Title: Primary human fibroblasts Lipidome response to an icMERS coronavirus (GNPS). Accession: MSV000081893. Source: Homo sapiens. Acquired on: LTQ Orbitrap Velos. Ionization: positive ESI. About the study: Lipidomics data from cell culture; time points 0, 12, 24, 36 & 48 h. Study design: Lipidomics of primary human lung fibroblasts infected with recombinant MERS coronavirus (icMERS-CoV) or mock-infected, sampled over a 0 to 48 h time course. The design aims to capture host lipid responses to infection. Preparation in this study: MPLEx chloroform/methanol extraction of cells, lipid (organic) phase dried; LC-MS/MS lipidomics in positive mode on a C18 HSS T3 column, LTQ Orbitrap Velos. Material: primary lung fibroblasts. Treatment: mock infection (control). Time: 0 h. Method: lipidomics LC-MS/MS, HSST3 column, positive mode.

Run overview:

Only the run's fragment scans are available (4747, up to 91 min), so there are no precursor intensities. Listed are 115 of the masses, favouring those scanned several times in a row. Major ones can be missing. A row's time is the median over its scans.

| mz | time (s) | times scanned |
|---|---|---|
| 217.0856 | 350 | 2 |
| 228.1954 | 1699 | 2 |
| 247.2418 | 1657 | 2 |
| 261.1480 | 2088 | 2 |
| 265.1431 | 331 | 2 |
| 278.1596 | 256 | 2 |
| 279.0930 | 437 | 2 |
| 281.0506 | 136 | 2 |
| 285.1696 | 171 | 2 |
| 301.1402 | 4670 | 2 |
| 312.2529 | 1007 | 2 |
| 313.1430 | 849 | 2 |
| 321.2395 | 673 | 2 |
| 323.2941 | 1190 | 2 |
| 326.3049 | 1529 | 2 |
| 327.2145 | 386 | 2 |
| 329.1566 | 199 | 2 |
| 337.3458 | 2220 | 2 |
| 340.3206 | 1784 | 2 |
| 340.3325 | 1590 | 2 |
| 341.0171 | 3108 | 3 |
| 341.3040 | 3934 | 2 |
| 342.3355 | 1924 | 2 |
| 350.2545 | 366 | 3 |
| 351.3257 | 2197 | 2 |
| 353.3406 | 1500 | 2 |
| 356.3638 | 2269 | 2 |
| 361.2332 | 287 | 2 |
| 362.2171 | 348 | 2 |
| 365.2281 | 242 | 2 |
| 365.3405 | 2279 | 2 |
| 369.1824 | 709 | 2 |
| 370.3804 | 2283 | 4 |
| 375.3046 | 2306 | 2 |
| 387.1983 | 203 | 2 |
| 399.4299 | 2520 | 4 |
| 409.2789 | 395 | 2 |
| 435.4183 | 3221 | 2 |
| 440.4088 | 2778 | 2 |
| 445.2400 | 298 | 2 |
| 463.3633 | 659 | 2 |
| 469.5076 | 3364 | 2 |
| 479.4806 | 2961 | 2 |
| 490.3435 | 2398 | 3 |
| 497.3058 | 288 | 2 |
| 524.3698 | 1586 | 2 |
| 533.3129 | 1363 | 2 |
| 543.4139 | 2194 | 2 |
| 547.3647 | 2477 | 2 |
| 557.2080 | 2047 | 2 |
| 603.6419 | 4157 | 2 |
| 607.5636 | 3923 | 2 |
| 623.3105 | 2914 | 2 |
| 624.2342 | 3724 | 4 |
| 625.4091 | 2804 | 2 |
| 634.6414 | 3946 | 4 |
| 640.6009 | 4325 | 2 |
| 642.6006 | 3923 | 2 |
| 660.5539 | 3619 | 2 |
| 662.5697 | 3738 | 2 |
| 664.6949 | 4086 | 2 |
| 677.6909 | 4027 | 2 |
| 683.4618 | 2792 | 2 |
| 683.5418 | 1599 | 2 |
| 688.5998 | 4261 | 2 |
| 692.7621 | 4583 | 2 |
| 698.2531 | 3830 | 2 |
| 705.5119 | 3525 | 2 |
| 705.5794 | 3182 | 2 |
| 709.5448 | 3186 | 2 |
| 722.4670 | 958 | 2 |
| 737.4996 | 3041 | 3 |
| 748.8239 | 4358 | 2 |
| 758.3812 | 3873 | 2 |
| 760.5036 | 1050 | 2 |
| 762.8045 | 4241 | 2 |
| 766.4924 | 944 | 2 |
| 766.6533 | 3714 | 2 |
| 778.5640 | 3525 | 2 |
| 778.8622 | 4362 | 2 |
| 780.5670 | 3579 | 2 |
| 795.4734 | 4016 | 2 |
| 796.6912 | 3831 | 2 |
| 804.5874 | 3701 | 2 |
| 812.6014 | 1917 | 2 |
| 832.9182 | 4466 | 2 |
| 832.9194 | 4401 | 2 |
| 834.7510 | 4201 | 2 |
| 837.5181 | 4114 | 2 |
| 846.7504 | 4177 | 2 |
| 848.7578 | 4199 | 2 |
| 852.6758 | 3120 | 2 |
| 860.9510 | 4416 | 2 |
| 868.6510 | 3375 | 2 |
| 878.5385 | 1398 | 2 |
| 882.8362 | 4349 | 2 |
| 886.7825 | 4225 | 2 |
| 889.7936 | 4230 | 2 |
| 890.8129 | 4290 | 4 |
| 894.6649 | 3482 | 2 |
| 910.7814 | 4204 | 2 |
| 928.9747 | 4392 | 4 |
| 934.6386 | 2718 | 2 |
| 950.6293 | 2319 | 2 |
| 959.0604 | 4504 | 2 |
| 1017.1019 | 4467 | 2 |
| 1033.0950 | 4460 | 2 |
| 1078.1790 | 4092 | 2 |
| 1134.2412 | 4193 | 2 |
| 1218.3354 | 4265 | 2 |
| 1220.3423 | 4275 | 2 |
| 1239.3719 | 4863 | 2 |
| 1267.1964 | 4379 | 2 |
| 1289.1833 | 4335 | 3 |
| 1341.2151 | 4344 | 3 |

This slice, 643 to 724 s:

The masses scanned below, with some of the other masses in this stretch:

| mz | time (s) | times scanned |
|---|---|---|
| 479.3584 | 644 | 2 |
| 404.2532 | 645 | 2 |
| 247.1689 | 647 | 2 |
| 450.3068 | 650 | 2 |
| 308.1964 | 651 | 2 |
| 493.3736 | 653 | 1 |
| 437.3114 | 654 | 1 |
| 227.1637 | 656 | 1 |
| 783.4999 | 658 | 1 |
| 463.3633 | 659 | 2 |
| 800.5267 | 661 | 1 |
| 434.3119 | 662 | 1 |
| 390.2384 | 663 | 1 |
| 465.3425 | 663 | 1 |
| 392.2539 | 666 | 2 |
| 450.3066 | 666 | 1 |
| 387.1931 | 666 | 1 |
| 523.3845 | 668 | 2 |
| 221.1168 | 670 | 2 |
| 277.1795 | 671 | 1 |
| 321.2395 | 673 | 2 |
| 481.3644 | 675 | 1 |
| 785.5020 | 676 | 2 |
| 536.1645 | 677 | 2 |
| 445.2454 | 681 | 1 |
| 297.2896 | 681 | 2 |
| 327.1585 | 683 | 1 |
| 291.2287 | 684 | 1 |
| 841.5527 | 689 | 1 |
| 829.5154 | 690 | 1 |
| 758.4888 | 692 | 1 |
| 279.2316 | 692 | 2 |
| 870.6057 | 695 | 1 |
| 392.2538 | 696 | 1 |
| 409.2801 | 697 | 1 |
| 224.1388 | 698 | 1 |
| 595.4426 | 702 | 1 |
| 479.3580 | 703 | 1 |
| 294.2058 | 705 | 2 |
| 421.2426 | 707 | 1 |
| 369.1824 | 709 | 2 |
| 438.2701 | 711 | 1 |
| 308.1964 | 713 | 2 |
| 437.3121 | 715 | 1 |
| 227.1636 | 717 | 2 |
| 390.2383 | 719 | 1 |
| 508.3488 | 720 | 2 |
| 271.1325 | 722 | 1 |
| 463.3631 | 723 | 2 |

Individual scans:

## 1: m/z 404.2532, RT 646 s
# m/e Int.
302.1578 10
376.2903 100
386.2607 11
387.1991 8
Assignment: Best ion formula, uncertain: C22H34N3O4+. This scan alone may not settle the call. Much of the strong signal is not assigned to this ion.

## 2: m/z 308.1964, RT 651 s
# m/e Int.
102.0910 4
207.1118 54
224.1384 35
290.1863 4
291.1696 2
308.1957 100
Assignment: Composition C16H26N3O3+; not identified further. Confidence 1.00.
Peak formulas, by exact mass: 102.0910: C5H12NO+; 207.1118: C11H15N2O2+; 224.1384: C11H18N3O2+; 290.1863: C16H24N3O2+; 291.1696: C16H23N2O3+; 308.1957: C16H26N3O3+ precursor

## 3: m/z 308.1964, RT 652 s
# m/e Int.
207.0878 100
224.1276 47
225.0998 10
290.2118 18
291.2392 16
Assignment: Composition C16H26N3O3+; not identified further. This scan alone may not settle the call. Confidence 0.93.
Peak formulas, by exact mass: 207.0878: C11H13NO3+•; 224.1276: C12H18NO3+

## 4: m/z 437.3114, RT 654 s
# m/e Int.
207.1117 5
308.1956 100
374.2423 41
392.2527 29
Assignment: Precursor loses C2H7N to 392.2527. Tentative formulas, best first: C23H41N4O4+, score 0.35. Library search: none.

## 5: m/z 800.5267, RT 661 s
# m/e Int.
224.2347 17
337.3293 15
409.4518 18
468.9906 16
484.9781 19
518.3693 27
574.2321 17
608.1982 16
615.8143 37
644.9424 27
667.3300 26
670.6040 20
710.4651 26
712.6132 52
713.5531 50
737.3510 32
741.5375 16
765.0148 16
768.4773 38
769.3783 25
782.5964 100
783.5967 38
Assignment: Best ion formula, uncertain: C42H70N7O8+. Another ion of the same compound would help confirm this. Much of the strong signal is not assigned to this ion.

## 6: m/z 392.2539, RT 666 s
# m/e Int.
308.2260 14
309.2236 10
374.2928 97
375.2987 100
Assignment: Composition C21H34N3O4+; not identified further. This scan alone may not settle the call. Much of the strong signal is not assigned to this ion.

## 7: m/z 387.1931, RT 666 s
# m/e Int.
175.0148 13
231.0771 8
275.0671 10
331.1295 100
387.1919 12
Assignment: Precursor loses C4H8 to 331.1295. Tentative formulas, best first: C19H32O6P+, score 0.14. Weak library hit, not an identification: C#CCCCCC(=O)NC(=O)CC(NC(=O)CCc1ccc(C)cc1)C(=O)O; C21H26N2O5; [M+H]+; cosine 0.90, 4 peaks.

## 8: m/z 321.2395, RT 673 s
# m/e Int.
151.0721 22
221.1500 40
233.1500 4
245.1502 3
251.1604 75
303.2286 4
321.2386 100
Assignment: Best ion formula, uncertain: C18H34NaO3+. The call may need more than this one scan. Confidence 0.74.
Peak formulas, by exact mass: 151.0721: C7H12NaO2+; 221.1500: C12H22NaO2+; 233.1500: C13H22NaO2+; 251.1604: C13H24NaO3+; 303.2286: C18H32NaO2+; 321.2386: C18H34NaO3+ precursor

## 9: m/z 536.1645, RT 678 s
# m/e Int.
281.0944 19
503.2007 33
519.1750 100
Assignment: Reads as siloxane background ion. This scan alone may not settle the call. Confidence 0.93.

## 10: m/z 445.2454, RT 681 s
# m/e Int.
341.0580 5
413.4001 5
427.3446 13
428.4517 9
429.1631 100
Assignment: Reads as siloxane background ion. This scan alone may not settle the call. Confidence 0.90.

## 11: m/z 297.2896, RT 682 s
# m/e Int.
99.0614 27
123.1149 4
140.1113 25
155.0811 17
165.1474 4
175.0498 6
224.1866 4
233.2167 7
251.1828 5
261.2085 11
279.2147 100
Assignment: Composition C18H37N2O+; not identified further. This scan alone may not settle the call. Much of the strong signal is not assigned to this ion.

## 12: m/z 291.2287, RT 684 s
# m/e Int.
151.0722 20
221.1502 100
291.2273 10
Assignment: No formula scored well. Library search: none.

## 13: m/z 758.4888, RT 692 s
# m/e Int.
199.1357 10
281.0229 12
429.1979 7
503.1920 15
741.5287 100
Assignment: Best ion formula, uncertain: C36H72NO15+. This scan alone may not settle the call. Much of the strong signal is not assigned to this ion.

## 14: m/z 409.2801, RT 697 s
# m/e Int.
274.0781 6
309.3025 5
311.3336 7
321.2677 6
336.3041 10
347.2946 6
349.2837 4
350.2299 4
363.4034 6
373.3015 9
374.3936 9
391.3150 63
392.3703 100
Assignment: Composition C21H37N4O4+; not identified further. Another ion of the same compound would help confirm this. Much of the strong signal is not assigned to this ion.

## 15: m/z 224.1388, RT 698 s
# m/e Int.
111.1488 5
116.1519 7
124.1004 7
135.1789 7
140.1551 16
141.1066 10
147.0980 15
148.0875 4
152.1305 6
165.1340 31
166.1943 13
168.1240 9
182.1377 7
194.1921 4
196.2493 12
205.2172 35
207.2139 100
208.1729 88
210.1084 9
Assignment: Composition C11H18N3O2+; not identified further. This scan alone may not settle the call.

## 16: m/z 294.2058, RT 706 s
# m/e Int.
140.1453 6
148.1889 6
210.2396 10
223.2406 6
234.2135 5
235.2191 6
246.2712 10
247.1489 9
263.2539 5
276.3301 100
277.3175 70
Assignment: Best ion formula, uncertain: C17H28NO3+. Much of the strong signal is not assigned to this ion.

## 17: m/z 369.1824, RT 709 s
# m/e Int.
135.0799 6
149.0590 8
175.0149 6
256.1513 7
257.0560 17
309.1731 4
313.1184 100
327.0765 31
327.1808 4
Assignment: Best ion formula, uncertain: C21H25N2O4+. This scan alone may not settle the call. Confidence 0.65.
Peak formulas, by exact mass: 135.0799: C9H11O+; 149.0590: C9H9O2+; 257.0560: C13H9N2O4+; 313.1184: C17H17N2O4+

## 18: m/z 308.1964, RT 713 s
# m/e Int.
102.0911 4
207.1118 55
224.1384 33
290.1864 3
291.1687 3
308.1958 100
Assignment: Composition C16H26N3O3+; not identified further. Confidence 1.00.
Peak formulas, by exact mass: 102.0911: C5H12NO+; 207.1118: C11H15N2O2+; 224.1384: C11H18N3O2+; 290.1864: C16H24N3O2+; 291.1687: C16H23N2O3+; 308.1958: C16H26N3O3+ precursor

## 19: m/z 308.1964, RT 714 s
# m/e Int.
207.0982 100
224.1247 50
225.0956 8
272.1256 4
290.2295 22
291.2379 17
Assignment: Likely formula C16H25N3O3 ([M+H]+, ion C16H26N3O3+). This scan alone may not settle the call. Confidence 0.91.
Peak formulas, by exact mass: 207.0982: C10H13N3O2+•

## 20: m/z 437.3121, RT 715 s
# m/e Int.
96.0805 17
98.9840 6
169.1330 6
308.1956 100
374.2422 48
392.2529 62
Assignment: Best ion formula, uncertain: C23H41N4O4+. Confidence 0.54.
Peak formulas, by exact mass: 96.0805: C6H10N+; 169.1330: C9H17N2O+; 308.1956: C16H26N3O3+; 374.2422: C21H32N3O3+; 392.2529: C21H34N3O4+

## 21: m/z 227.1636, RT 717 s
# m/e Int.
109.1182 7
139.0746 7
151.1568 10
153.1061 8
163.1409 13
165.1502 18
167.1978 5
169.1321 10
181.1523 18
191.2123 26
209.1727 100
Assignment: Composition C13H23O3+; not identified further. This scan alone may not settle the call. Much of the strong signal is not assigned to this ion.

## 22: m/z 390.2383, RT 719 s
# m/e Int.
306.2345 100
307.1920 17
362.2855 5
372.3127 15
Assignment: Best ion formula, uncertain: C21H32N3O4+. This scan alone may not settle the call. Much of the strong signal is not assigned to this ion.

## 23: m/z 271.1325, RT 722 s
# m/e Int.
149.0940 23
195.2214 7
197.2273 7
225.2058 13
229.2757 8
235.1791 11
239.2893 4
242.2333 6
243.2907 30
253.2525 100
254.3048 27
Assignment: Composition C17H19O3+; not identified further. This scan alone may not settle the call.

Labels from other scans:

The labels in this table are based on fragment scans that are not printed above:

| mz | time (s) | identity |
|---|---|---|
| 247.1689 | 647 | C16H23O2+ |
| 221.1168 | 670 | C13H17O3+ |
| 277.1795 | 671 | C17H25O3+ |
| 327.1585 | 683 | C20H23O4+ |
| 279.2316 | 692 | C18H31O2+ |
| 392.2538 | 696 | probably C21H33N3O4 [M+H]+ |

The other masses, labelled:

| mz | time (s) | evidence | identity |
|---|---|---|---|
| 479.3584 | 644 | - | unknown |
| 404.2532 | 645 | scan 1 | tentatively C22H34N3O4+ (the spectrum may be mixed) |
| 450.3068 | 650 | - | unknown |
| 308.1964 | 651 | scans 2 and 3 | C16H26N3O3+ |
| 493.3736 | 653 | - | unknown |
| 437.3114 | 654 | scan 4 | unknown |
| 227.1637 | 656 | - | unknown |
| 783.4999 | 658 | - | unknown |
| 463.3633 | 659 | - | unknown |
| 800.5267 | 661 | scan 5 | tentatively C42H70N7O8+ (the spectrum may be mixed) |
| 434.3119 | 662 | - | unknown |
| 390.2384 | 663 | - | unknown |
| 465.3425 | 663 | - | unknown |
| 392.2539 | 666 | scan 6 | probably C21H34N3O4+ (the spectrum may be mixed) |
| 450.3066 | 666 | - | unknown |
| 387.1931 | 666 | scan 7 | unknown |
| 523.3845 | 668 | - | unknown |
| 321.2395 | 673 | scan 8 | tentatively C18H34NaO3+ |
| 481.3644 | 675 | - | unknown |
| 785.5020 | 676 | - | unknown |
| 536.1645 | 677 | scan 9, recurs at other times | probably a siloxane background ion (perhaps background, or a peak's tail) |
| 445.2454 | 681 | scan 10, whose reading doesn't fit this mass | unknown |
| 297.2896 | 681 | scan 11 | probably C18H37N2O+ (the spectrum may be mixed) |
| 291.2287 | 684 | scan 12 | unknown |
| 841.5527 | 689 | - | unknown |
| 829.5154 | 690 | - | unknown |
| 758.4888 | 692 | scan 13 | tentatively C36H72NO15+ (the spectrum may be mixed) |
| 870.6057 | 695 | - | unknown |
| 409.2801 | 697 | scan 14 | probably C21H37N4O4+ (the spectrum may be mixed) |
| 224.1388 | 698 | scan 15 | probably C11H18N3O2+ |
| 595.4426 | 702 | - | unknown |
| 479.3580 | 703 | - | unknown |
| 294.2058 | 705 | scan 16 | tentatively C17H28NO3+ (the spectrum may be mixed) |
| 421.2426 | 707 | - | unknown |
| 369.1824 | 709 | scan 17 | tentatively C21H25N2O4+ |
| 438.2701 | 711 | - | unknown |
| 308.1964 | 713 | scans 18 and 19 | probably C16H25N3O3 [M+H]+ |
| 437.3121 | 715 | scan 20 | tentatively C23H41N4O4+ |
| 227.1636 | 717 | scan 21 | probably C13H23O3+ (the spectrum may be mixed) |
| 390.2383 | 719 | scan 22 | tentatively C21H32N3O4+ (the spectrum may be mixed) |
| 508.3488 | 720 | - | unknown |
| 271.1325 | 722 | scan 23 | probably C17H19O3+ |
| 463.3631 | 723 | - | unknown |